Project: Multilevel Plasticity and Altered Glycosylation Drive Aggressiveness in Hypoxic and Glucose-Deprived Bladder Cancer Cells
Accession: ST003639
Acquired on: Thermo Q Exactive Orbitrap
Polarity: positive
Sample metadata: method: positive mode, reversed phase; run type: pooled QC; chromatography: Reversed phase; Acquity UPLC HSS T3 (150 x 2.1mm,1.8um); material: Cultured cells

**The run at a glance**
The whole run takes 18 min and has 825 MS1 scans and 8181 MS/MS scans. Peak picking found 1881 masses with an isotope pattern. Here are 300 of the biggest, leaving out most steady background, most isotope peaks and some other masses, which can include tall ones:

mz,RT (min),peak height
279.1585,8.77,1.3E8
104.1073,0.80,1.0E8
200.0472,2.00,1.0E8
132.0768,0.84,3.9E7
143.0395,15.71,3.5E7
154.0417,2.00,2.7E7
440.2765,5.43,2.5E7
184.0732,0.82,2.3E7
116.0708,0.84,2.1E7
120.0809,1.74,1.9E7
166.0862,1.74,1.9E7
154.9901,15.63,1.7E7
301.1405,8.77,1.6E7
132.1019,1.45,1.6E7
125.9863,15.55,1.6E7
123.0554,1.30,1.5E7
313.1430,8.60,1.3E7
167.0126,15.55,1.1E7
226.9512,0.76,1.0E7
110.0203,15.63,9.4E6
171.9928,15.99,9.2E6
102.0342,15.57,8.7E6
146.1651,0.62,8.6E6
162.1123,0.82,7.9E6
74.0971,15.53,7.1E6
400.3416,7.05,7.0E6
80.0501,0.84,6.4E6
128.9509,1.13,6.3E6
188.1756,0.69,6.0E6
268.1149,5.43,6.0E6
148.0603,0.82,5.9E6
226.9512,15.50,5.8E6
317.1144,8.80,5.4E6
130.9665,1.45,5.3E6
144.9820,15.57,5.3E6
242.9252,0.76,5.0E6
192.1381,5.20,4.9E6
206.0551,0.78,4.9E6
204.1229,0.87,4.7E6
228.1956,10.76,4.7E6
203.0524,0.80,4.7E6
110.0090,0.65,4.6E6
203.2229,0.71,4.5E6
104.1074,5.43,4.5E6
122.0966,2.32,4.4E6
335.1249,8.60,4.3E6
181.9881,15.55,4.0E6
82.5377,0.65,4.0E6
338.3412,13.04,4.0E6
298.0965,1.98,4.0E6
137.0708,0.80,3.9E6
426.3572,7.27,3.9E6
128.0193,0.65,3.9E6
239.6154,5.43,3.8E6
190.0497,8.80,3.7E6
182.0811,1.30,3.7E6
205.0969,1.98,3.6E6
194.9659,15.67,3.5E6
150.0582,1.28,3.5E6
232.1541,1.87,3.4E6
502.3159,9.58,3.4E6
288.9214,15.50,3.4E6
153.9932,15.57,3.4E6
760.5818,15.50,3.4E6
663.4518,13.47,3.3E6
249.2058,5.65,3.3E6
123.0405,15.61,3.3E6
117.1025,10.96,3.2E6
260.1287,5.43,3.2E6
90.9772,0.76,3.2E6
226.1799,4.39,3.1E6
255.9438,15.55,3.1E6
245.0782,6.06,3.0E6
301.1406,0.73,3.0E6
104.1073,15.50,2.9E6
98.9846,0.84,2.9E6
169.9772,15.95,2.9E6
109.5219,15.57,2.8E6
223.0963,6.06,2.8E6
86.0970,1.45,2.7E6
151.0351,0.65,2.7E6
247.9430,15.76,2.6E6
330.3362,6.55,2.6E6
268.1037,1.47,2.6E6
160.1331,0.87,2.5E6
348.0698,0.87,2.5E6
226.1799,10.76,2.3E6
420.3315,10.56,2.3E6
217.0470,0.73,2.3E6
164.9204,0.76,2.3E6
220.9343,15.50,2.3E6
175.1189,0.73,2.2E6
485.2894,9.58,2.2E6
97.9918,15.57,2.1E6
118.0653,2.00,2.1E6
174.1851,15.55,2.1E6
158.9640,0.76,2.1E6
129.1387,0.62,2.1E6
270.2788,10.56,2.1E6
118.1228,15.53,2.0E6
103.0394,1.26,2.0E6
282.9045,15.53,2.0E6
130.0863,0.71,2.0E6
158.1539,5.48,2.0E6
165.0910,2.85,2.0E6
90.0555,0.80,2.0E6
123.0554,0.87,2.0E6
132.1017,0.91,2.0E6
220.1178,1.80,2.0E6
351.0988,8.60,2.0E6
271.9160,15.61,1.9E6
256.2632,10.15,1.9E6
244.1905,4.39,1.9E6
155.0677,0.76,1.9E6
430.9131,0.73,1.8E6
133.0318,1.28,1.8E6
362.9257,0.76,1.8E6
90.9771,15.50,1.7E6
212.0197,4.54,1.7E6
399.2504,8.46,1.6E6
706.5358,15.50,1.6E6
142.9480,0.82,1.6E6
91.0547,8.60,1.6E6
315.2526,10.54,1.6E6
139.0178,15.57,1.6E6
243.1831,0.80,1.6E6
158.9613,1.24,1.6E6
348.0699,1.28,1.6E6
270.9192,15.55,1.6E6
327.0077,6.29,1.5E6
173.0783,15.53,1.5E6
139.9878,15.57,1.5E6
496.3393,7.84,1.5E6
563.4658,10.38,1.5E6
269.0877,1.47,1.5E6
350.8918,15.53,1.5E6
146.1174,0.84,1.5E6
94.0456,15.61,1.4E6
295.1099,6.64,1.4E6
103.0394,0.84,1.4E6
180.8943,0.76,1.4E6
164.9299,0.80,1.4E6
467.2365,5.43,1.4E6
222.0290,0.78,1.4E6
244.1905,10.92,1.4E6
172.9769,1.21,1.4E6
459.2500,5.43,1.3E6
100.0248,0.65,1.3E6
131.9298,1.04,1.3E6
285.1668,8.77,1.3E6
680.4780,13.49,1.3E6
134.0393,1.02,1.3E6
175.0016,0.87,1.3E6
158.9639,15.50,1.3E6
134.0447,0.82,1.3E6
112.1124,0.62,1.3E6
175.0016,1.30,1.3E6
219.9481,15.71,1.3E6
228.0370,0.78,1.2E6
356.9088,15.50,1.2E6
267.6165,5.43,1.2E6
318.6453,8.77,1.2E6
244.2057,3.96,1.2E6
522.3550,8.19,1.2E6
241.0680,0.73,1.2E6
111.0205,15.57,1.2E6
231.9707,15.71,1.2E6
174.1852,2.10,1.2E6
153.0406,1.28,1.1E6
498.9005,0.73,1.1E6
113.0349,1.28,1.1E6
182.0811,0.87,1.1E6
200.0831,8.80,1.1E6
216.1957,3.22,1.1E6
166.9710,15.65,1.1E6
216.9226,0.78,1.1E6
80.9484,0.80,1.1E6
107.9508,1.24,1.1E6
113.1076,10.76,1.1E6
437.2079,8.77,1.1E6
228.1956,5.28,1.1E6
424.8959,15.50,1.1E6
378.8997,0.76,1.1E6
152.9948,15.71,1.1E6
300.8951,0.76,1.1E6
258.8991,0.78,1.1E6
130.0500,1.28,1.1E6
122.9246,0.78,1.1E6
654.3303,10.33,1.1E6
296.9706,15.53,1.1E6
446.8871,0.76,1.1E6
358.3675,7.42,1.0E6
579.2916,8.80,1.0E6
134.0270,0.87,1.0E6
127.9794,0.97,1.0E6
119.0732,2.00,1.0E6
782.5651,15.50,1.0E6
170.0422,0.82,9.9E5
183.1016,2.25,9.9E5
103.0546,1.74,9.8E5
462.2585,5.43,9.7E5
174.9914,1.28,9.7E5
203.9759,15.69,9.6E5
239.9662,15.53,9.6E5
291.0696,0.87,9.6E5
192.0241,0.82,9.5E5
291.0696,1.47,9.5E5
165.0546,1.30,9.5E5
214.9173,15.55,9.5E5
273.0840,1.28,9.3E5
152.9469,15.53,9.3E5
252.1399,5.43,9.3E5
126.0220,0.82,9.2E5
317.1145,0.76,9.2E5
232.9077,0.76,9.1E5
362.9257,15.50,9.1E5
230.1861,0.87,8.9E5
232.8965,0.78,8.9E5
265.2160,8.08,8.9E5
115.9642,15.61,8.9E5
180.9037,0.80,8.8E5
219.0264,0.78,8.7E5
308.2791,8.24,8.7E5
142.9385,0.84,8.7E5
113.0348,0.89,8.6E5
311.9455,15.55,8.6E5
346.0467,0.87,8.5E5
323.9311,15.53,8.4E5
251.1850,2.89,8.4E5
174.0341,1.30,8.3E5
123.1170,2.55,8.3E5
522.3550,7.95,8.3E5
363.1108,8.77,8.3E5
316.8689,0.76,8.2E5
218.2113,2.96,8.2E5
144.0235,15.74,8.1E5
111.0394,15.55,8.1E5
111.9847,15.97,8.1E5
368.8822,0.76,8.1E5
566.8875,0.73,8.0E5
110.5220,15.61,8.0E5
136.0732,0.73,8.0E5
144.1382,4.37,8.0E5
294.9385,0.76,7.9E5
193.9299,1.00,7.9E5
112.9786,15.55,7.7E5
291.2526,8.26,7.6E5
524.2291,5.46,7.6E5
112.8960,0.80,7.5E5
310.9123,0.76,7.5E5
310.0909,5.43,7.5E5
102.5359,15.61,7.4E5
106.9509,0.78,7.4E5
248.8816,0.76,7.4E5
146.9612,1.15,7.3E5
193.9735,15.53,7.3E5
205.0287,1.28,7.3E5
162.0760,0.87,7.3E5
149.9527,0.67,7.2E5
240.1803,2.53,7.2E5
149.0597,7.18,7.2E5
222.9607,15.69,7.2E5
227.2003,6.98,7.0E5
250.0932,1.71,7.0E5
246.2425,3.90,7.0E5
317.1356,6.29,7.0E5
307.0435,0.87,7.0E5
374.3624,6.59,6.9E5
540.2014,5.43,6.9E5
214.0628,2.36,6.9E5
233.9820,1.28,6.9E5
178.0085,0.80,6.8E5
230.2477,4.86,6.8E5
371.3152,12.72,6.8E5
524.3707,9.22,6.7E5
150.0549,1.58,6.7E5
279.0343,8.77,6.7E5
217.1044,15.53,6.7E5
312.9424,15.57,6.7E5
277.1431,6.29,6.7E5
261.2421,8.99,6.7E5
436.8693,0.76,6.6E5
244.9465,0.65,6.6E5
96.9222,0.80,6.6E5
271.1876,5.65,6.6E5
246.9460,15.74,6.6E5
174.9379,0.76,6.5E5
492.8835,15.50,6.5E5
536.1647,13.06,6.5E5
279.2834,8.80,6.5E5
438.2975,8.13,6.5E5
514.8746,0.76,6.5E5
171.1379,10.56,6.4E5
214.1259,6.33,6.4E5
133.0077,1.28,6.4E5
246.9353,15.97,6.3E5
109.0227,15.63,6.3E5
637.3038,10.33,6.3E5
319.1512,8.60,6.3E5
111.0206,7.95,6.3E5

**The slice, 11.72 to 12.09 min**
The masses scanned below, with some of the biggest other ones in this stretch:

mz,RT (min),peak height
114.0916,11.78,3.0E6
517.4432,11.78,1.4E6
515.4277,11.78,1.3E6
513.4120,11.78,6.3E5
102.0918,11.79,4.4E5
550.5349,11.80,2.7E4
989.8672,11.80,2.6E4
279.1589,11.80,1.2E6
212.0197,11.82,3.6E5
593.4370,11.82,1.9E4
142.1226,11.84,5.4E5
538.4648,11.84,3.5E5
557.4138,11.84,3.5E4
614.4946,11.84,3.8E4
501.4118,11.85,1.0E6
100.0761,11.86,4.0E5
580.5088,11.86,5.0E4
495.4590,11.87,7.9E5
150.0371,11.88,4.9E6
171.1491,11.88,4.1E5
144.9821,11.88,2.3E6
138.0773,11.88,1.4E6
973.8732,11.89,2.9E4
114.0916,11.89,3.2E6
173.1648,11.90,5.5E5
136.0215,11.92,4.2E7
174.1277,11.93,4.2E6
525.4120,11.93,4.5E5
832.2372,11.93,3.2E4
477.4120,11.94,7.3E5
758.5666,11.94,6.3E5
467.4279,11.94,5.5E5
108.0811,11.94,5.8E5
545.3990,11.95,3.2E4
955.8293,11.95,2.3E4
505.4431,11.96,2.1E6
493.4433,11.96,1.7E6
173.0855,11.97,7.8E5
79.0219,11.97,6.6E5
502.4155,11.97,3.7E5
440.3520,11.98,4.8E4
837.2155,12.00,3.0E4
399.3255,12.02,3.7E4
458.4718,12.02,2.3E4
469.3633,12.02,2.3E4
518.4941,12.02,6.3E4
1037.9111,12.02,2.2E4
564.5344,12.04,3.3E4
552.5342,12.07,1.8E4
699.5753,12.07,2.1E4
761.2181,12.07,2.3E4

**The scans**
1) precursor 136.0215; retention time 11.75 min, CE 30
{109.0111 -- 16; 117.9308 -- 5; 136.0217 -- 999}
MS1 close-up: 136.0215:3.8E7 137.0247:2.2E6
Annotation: Ion formula C7H6NS+; adduct and structure open. A better scan would help confirm this. (p = 0.97).
Annotated peaks: 136.0217 C7H6NS+ (precursor) | 109.0111 C6H5S+ (HCN lost)

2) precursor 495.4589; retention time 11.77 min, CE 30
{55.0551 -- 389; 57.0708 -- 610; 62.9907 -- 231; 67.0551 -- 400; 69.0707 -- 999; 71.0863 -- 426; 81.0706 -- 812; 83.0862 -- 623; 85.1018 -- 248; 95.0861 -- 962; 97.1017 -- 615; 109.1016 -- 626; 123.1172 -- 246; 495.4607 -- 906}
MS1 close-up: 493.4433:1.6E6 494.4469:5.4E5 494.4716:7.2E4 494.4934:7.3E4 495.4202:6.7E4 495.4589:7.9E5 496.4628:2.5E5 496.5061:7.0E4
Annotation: Best ion formula, uncertain: C32H63OS+. (p = 0.64).
Annotated peaks: 495.4607 C32H63OS+ (precursor) | 123.1172 C9H15+ | 109.1016 C8H13+ | 97.1017 C7H13+ | 95.0861 C7H11+ | 85.1018 C6H13+ | 83.0862 C6H11+ | 81.0706 C6H9+ | 71.0863 C5H11+ | 69.0707 C5H9+ | 67.0551 C5H7+ | 62.9907 CH3OS+ | 57.0708 C4H9+ | 55.0551 C4H7+

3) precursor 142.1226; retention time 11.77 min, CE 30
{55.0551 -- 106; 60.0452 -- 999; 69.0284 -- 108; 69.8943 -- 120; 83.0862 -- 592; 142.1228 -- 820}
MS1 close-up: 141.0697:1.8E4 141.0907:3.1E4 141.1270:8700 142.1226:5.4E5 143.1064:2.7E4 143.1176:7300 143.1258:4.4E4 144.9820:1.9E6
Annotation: Likely formula C8H15NO ([M+H]+, ion C8H16NO+). (p = 0.90).
Chance of each structure for C8H15NO [M+H]+: N-Cyclohexylacetamide, CC(=O)NC1CCCCC1: 0.47 | other: 0.53
Annotated peaks: 142.1228 C8H16NO+ (precursor) | 83.0862 C6H11+ (C2H5NO lost) | 60.0452 C2H6NO+ (C6H10 lost) | 55.0551 C4H7+ (C4H9NO lost)

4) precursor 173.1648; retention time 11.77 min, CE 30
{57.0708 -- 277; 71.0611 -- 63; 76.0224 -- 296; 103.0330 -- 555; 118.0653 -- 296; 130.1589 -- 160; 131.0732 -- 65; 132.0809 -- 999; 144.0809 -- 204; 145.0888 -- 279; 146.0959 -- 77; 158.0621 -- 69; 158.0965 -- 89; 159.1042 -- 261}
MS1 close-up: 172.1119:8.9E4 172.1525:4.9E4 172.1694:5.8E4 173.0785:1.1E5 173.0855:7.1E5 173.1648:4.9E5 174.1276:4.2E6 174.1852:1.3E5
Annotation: Best ion formula, uncertain: C9H21N2O+. This spectrum alone may not be enough to confirm it. Much of the strong signal is not assigned to this ion. The spectrum may be mixed.

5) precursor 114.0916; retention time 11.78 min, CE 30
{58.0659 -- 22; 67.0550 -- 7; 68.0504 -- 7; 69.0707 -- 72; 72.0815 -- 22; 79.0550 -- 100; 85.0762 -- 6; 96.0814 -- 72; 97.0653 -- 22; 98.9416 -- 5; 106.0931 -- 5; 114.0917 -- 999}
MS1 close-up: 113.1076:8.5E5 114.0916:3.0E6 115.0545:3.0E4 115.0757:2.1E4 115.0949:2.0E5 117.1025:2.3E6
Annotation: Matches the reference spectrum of Caprolactam. Formula C6H11NO, ion [M+H]+, structure O=C1CCCCCN1. Could also be Cyclohexanone oxime (ON=C1CCCCC1).
Annotated peaks: 114.0917 C6H12NO+ (precursor) | 97.0653 C6H9O+ (NH3 lost) | 96.0814 C6H10N+ (H2O lost) | 79.0550 C6H7+ (H2O + NH3 lost) | 72.0815 C4H10N+ (C2H2O lost) | 69.0707 C5H9+ (CH3NO lost) | 68.0504 C4H6N+ (C2H6O lost) | 67.0550 C5H7+ (CH5NO lost)

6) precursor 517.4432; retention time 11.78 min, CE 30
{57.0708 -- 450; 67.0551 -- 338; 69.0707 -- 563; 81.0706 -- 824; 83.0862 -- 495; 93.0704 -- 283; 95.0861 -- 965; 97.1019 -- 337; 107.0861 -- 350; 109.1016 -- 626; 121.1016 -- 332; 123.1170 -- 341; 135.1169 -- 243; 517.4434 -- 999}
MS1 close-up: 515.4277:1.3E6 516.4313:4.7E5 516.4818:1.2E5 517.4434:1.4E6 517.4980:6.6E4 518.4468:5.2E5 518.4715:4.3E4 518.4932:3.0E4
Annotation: Ranked ion formulas (unconfirmed): C34H61OS+, score 0.52. Top candidate: [M+H]+ of C34H60OS. Assuming C34H61OS+: assigned ions: 135.1169 C10H15+, 123.1170 C9H15+, 121.1016 C9H13+, 109.1016 C8H13+, 107.0861 C8H11+, 97.1019 C7H13+, 95.0861 C7H11+, 93.0704 C7H9+, 83.0862 C6H11+, 81.0706 C6H9+, 69.0707 C5H9+, 67.0551 C5H7+, 57.0708 C4H9+.

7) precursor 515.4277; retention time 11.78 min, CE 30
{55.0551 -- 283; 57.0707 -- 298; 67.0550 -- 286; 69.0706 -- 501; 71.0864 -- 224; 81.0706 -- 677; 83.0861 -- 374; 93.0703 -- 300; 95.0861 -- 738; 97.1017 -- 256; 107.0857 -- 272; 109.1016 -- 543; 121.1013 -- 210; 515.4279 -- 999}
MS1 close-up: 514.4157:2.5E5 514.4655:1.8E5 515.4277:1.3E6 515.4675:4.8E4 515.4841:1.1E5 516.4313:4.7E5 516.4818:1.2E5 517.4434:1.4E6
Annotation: Small ions: 121.1013 C9H13+, 109.1016 C8H13+, 107.0857 C8H11+, 97.1017 C7H13+, 95.0861 C7H11+, 93.0703 C7H9+, 83.0861 C6H11+, 81.0706 C6H9+, 71.0864 C5H11+, 69.0706 C5H9+, 67.0550 C5H7+, 57.0707 C4H9+, 55.0551 C4H7+.

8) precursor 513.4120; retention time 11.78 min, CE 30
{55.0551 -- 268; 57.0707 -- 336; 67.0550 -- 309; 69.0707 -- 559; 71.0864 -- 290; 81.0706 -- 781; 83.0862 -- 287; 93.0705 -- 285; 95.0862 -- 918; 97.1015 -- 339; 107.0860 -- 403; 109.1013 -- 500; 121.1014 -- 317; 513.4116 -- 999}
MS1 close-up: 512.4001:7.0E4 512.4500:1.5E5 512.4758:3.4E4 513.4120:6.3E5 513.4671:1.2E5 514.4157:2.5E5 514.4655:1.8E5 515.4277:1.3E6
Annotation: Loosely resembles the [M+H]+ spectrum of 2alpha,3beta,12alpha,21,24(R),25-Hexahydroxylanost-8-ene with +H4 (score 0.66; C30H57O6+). Small ions: 121.1014 C9H13+, 109.1013 C8H13+, 107.0860 C8H11+, 97.1015 C7H13+, 95.0862 C7H11+, 93.0705 C7H9+, 83.0862 C6H11+, 81.0706 C6H9+, 71.0864 C5H11+, 69.0707 C5H9+, 67.0550 C5H7+, 57.0707 C4H9+, 55.0551 C4H7+.

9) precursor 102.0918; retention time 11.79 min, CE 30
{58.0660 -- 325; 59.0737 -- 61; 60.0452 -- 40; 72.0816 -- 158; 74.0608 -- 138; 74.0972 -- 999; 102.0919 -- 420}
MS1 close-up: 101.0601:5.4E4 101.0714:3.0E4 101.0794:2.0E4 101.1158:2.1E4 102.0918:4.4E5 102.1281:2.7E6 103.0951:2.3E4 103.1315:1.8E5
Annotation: Ion formula C5H12NO+; adduct and structure open. (p = 0.94).
Annotated peaks: 102.0919 C5H12NO+ (precursor) | 74.0972 C4H12N+ (CO lost) | 74.0608 C3H8NO+ (C2H4 lost) | 72.0816 C4H10N+ (CH2O lost) | 58.0660 C3H8N+ (C2H4O lost)

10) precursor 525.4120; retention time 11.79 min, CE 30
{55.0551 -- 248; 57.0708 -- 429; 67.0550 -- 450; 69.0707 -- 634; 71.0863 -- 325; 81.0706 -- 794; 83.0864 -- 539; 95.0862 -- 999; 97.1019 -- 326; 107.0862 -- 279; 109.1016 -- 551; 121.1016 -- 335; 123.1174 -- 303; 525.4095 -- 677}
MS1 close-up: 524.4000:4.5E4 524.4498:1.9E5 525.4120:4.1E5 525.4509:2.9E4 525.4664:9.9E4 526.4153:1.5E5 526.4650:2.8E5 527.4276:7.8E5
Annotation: Small ions: 123.1174 C9H15+, 121.1016 C9H13+, 109.1016 C8H13+, 107.0862 C8H11+, 97.1019 C7H13+, 95.0862 C7H11+, 83.0864 C6H11+, 81.0706 C6H9+, 71.0863 C5H11+, 69.0707 C5H9+, 67.0550 C5H7+, 57.0708 C4H9+, 55.0551 C4H7+.

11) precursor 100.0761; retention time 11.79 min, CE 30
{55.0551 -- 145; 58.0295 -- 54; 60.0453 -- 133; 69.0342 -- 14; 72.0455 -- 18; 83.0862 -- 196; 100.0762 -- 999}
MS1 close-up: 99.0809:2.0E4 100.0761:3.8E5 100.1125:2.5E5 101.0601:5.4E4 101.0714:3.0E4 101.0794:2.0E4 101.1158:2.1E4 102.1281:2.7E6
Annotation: Best ion formula, uncertain: C5H10NO+. (p = 0.88).
Chance of each structure for C5H9NO [M+H]+: alpha-Valerolactam, CCCC1NC1=O: 0.10 | other: 0.90
Annotated peaks: 100.0762 C5H10NO+ (precursor) | 72.0455 C3H6NO+ (C2H4 lost) | 69.0342 C4H5O+ (CH5N lost) | 60.0453 C2H6NO+ (C3H4 lost) | 58.0295 C2H4NO+ (C3H6 lost) | 55.0551 C4H7+ (CH3NO lost)

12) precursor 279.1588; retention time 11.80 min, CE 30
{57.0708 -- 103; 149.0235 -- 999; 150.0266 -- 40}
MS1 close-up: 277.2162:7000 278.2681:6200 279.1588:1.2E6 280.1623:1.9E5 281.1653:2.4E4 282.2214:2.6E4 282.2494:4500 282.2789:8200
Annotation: [M+H]+ of C16H22O4; a weak lead is Dibutyl phthalate, CCCCOC(=O)c1ccccc1C(=O)OCCCC or something close to it. (p = 0.68). Class: Benzene and substituted derivatives.
Annotated peaks: 149.0235 C8H5O3+ (C8H18O lost) | 57.0708 C4H9+

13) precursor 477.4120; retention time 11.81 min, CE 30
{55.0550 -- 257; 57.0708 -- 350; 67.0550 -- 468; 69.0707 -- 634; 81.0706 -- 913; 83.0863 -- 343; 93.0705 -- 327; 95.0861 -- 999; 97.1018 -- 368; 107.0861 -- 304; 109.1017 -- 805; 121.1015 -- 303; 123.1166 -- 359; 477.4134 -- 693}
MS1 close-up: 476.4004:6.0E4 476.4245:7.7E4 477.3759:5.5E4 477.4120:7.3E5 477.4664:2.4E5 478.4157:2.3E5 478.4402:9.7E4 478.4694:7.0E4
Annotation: Ranked ion formulas (unconfirmed): C31H57OS+, score 0.45. Small ions: 123.1166 C9H15+, 121.1015 C9H13+, 109.1017 C8H13+, 107.0861 C8H11+, 97.1018 C7H13+, 95.0861 C7H11+, 93.0705 C7H9+, 83.0863 C6H11+, 81.0706 C6H9+, 69.0707 C5H9+, 67.0550 C5H7+, 55.0550 C4H7+.

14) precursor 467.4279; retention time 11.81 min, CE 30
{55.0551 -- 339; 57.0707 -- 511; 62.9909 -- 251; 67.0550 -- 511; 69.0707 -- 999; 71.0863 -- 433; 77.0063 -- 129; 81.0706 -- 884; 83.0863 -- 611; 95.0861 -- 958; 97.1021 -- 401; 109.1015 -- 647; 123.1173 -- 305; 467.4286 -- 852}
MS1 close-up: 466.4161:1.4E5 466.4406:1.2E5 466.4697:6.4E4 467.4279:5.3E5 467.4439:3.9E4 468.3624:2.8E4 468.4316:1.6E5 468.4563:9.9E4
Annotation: Ranked ion formulas (unconfirmed): C30H59OS+, score 0.43. Small ions: 123.1173 C9H15+, 109.1015 C8H13+, 97.1021 C7H13+, 95.0861 C7H11+, 83.0863 C6H11+, 81.0706 C6H9+, 71.0863 C5H11+, 69.0707 C5H9+, 67.0550 C5H7+, 57.0707 C4H9+, 55.0551 C4H7+.

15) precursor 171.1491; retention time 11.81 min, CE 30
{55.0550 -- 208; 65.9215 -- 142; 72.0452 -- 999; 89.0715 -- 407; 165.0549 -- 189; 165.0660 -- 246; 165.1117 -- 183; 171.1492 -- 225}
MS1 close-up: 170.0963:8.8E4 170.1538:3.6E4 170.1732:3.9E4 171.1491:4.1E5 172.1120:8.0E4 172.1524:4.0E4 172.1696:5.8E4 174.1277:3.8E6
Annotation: Likely formula C9H18N2O ([M+H]+, ion C9H19N2O+). (p = 0.96).
Chance of each structure for C9H18N2O [M+H]+: 3-Cyclohexyl-1,1-dimethylurea, CN(C)C(=O)NC1CCCCC1: 0.21 | N,N,4,4,6-pentamethyl-5,6-dihydro-1,3-oxazin-2-amine, CC1CC(C)(C)N=C(N(C)C)O1: 0.03 | other: 0.76
Annotated peaks: 171.1492 C9H19N2O+ (precursor) | 89.0715 C3H9N2O+ (C6H10 lost) | 72.0452 C3H6NO+ (C6H13N lost) | 55.0550 C4H7+ (C5H12N2O lost)

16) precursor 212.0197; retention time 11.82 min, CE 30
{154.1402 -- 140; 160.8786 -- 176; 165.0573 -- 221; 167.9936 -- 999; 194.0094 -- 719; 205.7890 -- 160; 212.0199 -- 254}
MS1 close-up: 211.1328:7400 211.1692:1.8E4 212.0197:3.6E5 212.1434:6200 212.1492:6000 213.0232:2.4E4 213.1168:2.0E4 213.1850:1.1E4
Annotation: Best ion formula, uncertain: C9H10NOS2+. (p = 0.51).
Chance of each structure for C9H9NOS2 [M+H]+: 2-(1,3-benzothiazol-2-ylsulfanyl)ethanol, OCCSc1nc2ccccc2s1: 0.21 | other: 0.79
Annotated peaks: 212.0199 C9H10NOS2+ (precursor) | 194.0094 C9H8NS2+ (H2O lost) | 167.9936 C7H6NS2+ (C2H4O lost)

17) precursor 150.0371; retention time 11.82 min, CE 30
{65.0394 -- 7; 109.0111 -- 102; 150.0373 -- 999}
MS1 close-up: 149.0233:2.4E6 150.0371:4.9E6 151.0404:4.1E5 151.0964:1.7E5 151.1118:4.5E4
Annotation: Ion formula C8H8NS+; adduct and structure open. (p = 1.00).
Annotated peaks: 150.0373 C8H8NS+ (precursor) | 109.0111 C6H5S+ (C2H3N lost) | 65.0394 C5H5+ (C3H3NS lost)

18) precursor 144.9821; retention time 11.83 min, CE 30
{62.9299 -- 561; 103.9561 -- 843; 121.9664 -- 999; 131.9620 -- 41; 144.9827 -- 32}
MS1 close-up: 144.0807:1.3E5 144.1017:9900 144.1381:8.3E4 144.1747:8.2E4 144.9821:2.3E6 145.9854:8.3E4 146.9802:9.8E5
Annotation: Reads as inorganic or metal-containing ion. (p = 0.80)

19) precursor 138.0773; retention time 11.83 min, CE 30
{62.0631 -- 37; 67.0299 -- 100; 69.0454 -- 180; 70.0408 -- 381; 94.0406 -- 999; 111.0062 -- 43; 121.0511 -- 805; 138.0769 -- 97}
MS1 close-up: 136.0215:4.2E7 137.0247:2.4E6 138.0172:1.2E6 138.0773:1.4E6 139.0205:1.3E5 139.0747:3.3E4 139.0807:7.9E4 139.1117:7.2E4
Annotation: Likely formula C5H7N5 ([M+H]+, ion C5H8N5+). (p = 0.73).
Annotated peaks: 138.0769 C5H8N5+ (precursor) | 121.0511 C5H5N4+ (NH3 lost) | 94.0406 C4H4N3+ (CH4N2 lost) | 69.0454 C3H5N2+ (C2H3N3 lost) | 67.0299 C3H3N2+ (C2H5N3 lost)

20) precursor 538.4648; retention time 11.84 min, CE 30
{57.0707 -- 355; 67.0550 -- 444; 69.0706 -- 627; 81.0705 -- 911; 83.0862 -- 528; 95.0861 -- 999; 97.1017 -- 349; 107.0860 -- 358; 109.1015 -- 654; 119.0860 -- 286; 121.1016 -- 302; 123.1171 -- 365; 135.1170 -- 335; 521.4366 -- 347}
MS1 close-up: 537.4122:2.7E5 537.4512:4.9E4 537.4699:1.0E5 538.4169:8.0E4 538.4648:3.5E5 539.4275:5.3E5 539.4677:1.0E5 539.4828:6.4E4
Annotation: Ranked ion formulas (unconfirmed): C33H64NO2S+, score 0.76. Assuming C33H64NO2S+: assigned ions: 135.1170 C10H15+, 123.1171 C9H15+, 121.1016 C9H13+, 119.0860 C9H11+, 109.1015 C8H13+, 107.0860 C8H11+, 97.1017 C7H13+, 95.0861 C7H11+, 83.0862 C6H11+, 81.0705 C6H9+, 69.0706 C5H9+, 67.0550 C5H7+, 57.0707 C4H9+.

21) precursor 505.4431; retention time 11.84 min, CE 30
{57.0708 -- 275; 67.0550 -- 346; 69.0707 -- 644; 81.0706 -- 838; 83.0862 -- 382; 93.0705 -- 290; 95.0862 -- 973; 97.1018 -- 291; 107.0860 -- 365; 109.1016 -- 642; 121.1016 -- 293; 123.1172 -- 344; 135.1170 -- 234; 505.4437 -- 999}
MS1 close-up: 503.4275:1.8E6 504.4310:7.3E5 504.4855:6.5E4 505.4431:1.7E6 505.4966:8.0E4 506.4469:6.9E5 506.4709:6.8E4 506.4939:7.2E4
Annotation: Ranked ion formulas (unconfirmed): C33H61OS+, score 0.49. Small ions: 135.1170 C10H15+, 123.1172 C9H15+, 121.1016 C9H13+, 109.1016 C8H13+, 107.0860 C8H11+, 97.1018 C7H13+, 95.0862 C7H11+, 93.0705 C7H9+, 83.0862 C6H11+, 81.0706 C6H9+, 69.0707 C5H9+, 67.0550 C5H7+.

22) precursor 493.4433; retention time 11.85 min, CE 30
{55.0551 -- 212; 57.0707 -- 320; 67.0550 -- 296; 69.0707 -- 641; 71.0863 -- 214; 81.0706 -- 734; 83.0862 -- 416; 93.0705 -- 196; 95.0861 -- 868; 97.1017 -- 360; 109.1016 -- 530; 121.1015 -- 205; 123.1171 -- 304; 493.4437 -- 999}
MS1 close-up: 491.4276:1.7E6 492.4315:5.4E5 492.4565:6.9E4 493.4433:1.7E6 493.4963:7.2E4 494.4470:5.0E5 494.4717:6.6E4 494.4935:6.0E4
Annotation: Ranked ion formulas (unconfirmed): C32H61OS+, score 0.46. Small ions: 123.1171 C9H15+, 121.1015 C9H13+, 109.1016 C8H13+, 97.1017 C7H13+, 95.0861 C7H11+, 93.0705 C7H9+, 83.0862 C6H11+, 81.0706 C6H9+, 71.0863 C5H11+, 69.0707 C5H9+, 67.0550 C5H7+, 57.0707 C4H9+, 55.0551 C4H7+.

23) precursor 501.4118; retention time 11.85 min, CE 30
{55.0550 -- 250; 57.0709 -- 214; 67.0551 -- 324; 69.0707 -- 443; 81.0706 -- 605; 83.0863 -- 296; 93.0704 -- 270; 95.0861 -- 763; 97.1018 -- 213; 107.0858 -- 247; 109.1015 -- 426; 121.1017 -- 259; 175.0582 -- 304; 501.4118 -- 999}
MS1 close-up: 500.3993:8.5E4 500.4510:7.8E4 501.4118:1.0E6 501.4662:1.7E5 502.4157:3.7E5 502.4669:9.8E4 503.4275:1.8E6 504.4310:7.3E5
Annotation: Small ions: 121.1017 C9H13+, 109.1015 C8H13+, 107.0858 C8H11+, 97.1018 C7H13+, 95.0861 C7H11+, 93.0704 C7H9+, 83.0863 C6H11+, 81.0706 C6H9+, 69.0707 C5H9+, 67.0551 C5H7+, 55.0550 C4H7+.

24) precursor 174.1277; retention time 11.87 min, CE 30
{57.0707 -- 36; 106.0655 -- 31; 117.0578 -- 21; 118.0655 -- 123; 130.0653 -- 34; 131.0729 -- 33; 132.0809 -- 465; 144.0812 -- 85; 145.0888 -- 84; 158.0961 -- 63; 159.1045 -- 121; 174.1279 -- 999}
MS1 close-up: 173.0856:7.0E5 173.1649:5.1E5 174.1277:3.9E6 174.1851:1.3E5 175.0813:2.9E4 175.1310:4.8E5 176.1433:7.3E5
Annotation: [M+H]+ of 2,2,4-Trimethyl-1,2-dihydroquinoline (C12H15N); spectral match. CC1=CC(C)(C)Nc2ccccc21. Class: Organoheterocyclic compounds > Quinolines and derivatives.
Annotated peaks: 174.1279 C12H16N+ (precursor) | 159.1045 C11H13N+• | 158.0961 C11H12N+ (CH4 lost) | 145.0888 C10H11N+• | 144.0812 C10H10N+ (C2H6 lost) | 132.0809 C9H10N+ (C3H6 lost) | 118.0655 C8H8N+ (C4H8 lost)

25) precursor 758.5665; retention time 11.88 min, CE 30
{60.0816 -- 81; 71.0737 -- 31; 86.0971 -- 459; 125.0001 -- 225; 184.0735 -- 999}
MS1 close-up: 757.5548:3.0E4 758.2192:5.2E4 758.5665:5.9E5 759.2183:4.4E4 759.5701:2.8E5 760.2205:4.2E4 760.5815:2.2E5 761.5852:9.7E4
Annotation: Fragments are those of a phosphatidylcholine. Mass fits PC 34:2, C42H80NO8P, as [M+H]+.
Annotated peaks: 184.0735 C5H15NO4P+ | 125.0001 C2H6O4P+ | 86.0971 C5H12N+ | 60.0816 C3H10N+

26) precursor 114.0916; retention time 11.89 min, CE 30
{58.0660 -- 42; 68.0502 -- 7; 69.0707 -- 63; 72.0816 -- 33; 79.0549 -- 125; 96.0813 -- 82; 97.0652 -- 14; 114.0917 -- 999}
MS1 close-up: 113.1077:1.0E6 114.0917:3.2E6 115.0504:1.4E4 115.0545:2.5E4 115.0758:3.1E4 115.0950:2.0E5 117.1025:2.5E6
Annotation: [M+H]+, C6H11NO, O=C1CCCCCN1, Caprolactam [level 2] The spectrum does not separate it from Cyclohexanone oxime (ON=C1CCCCC1).
Annotated peaks: 114.0917 C6H12NO+ (precursor) | 97.0652 C6H9O+ (NH3 lost) | 96.0813 C6H10N+ (H2O lost) | 79.0549 C6H7+ (H2O + NH3 lost) | 72.0816 C4H10N+ (C2H2O lost) | 69.0707 C5H9+ (CH3NO lost) | 68.0502 C4H6N+ (C2H6O lost)

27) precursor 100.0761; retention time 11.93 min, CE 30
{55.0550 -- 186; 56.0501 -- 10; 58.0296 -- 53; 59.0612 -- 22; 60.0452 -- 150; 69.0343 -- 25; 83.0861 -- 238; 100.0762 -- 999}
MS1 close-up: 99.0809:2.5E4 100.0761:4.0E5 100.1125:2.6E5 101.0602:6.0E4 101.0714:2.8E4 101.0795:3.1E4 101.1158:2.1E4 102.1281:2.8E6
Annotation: Best ion formula, uncertain: C5H10NO+. (p = 0.88).
Chance of each structure for C5H9NO [M+H]+: alpha-Valerolactam, CCCC1NC1=O: 0.10 | other: 0.90
Annotated peaks: 100.0762 C5H10NO+ (precursor) | 69.0343 C4H5O+ (CH5N lost) | 60.0452 C2H6NO+ (C3H4 lost) | 58.0296 C2H4NO+ (C3H6 lost) | 56.0501 C3H6N+ (C2H4O lost) | 55.0550 C4H7+ (CH3NO lost)

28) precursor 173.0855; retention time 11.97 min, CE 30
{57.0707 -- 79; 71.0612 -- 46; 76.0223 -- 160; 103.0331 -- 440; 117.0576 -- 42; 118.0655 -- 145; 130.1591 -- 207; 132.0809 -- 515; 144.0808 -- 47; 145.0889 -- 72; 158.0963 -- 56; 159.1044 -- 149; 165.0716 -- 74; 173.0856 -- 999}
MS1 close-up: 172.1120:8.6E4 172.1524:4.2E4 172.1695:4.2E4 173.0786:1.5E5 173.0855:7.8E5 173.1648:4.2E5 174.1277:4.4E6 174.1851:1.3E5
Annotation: Best ion formula, uncertain: C6H13N4S+.

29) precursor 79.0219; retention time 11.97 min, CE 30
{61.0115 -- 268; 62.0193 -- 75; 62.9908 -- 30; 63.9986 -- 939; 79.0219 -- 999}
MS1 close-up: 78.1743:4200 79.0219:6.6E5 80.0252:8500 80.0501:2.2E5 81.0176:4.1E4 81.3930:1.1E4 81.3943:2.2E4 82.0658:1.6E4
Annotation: Best ion formula, uncertain: C2H7OS+. (p = 0.90).
Chance of each structure for C2H6OS [M+H]+: Dimethyl sulfoxide, C[S+](C)[O-]: 0.41 | 2-Mercaptoethanol, OCCS: 0.04 | other: 0.55
Annotated peaks: 79.0219 C2H7OS+ (precursor) | 61.0115 C2H5S+ (H2O lost)

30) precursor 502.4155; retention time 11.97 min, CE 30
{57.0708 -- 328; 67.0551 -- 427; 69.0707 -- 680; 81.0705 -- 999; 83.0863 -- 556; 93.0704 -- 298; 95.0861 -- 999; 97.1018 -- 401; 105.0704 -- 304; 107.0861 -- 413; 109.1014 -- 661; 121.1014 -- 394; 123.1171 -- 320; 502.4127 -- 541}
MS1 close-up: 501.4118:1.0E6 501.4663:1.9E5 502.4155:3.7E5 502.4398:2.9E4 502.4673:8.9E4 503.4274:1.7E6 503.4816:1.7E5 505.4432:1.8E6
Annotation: Small ions: 123.1171 C9H15+, 121.1014 C9H13+, 109.1014 C8H13+, 107.0861 C8H11+, 105.0704 C8H9+, 97.1018 C7H13+, 95.0861 C7H11+, 93.0704 C7H9+, 83.0863 C6H11+, 81.0705 C6H9+, 69.0707 C5H9+, 67.0551 C5H7+, 57.0708 C4H9+.

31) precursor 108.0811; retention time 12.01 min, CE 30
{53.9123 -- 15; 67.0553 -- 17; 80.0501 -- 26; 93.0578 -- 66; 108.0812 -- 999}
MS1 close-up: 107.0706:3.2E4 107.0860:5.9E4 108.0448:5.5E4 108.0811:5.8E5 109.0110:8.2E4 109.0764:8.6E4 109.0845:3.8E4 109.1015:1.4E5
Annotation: Likely formula C7H9N ([M+H]+, ion C7H10N+). (p = 0.88).
Chance of each structure for C7H9N [M+H]+: 3-ethylpyridine, CCc1cccnc1: 0.37 | N-Methylaniline, CNc1ccccc1: 0.06 | 4-Methylaniline, Cc1ccc(N)cc1: 0.05 | other: 0.52
Annotated peaks: 108.0812 C7H10N+ (precursor) | 93.0578 C6H7N+• | 80.0501 C5H6N+ (C2H4 lost) | 67.0553 C5H7+ (C2H3N lost)

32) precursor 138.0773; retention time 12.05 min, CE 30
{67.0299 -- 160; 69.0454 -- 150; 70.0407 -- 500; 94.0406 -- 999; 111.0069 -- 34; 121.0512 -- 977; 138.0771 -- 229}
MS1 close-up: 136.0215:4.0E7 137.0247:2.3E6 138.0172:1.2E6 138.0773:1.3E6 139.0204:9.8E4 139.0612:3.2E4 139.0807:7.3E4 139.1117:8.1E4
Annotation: Likely formula C5H7N5 ([M+H]+, ion C5H8N5+). (p = 0.73) The spectrum may be mixed.
Annotated peaks: 138.0771 C5H8N5+ (precursor) | 121.0512 C5H5N4+ (NH3 lost) | 94.0406 C4H4N3+ (CH4N2 lost) | 69.0454 C3H5N2+ (C2H3N3 lost) | 67.0299 C3H3N2+ (C2H5N3 lost)

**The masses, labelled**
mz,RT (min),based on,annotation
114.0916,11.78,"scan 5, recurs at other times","putatively Caprolactam or an isomer, C6H11NO [M+H]+, usually a lab contaminant (perhaps background, or a peak's tail)"
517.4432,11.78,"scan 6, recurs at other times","unassigned (perhaps background, or a peak's tail)"
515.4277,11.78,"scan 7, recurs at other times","unassigned (perhaps background, or a peak's tail)"
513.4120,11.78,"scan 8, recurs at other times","unassigned (perhaps background, or a peak's tail)"
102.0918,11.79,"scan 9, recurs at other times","C5H12NO+ (perhaps background, or a peak's tail)"
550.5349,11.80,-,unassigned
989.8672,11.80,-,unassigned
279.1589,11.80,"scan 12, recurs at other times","tentatively Dibutyl phthalate or an isomer, C16H22O4 [M+H]+, usually a lab contaminant (perhaps background, or a peak's tail)"
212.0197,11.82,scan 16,tentatively C9H10NOS2+
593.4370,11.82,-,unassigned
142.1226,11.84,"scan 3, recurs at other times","probably C8H15NO [M+H]+ (perhaps background, or a peak's tail)"
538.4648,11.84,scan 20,unassigned
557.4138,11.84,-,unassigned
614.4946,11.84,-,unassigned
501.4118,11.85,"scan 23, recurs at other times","unassigned (perhaps background, or a peak's tail)"
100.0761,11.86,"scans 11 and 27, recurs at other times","tentatively C5H10NO+ (perhaps background, or a peak's tail)"
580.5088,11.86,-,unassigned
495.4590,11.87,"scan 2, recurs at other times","tentatively C32H63OS+ (perhaps background, or a peak's tail)"
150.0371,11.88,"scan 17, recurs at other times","C8H8NS+ (perhaps background, or a peak's tail)"
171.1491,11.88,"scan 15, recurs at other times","probably C9H18N2O [M+H]+ (perhaps background, or a peak's tail)"
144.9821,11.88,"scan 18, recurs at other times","probably an inorganic or metal-containing ion (perhaps background, or a peak's tail)"
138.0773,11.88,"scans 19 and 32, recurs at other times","probably C5H7N5 [M+H]+ (perhaps background, or a peak's tail)"
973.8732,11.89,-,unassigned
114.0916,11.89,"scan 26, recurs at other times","putatively Caprolactam or an isomer, C6H11NO [M+H]+, usually a lab contaminant (perhaps background, or a peak's tail)"
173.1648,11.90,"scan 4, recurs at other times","tentatively C9H21N2O+ (the spectrum may be mixed) (perhaps background, or a peak's tail)"
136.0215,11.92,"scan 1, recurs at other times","probably C7H6NS+ (perhaps background, or a peak's tail)"
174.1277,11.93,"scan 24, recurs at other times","putatively 2,2,4-Trimethyl-1,2-dihydroquinoline, C12H15N [M+H]+, usually a lab contaminant (perhaps background, or a peak's tail)"
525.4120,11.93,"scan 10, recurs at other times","unassigned (perhaps background, or a peak's tail)"
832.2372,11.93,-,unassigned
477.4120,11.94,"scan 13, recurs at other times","unassigned (perhaps background, or a peak's tail)"
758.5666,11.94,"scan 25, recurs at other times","PC 34:2, C42H80NO8P [M+H]+ (perhaps background, or a peak's tail)"
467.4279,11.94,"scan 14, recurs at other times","unassigned (perhaps background, or a peak's tail)"
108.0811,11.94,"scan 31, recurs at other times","probably C7H9N [M+H]+ (perhaps background, or a peak's tail)"
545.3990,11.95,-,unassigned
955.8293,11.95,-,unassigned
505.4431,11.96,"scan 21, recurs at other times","unassigned (perhaps background, or a peak's tail)"
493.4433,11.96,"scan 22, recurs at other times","unassigned (perhaps background, or a peak's tail)"
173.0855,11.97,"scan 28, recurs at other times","tentatively C6H13N4S+ (perhaps background, or a peak's tail)"
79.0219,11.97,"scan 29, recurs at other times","tentatively C2H7OS+ (perhaps background, or a peak's tail)"
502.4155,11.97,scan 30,unassigned
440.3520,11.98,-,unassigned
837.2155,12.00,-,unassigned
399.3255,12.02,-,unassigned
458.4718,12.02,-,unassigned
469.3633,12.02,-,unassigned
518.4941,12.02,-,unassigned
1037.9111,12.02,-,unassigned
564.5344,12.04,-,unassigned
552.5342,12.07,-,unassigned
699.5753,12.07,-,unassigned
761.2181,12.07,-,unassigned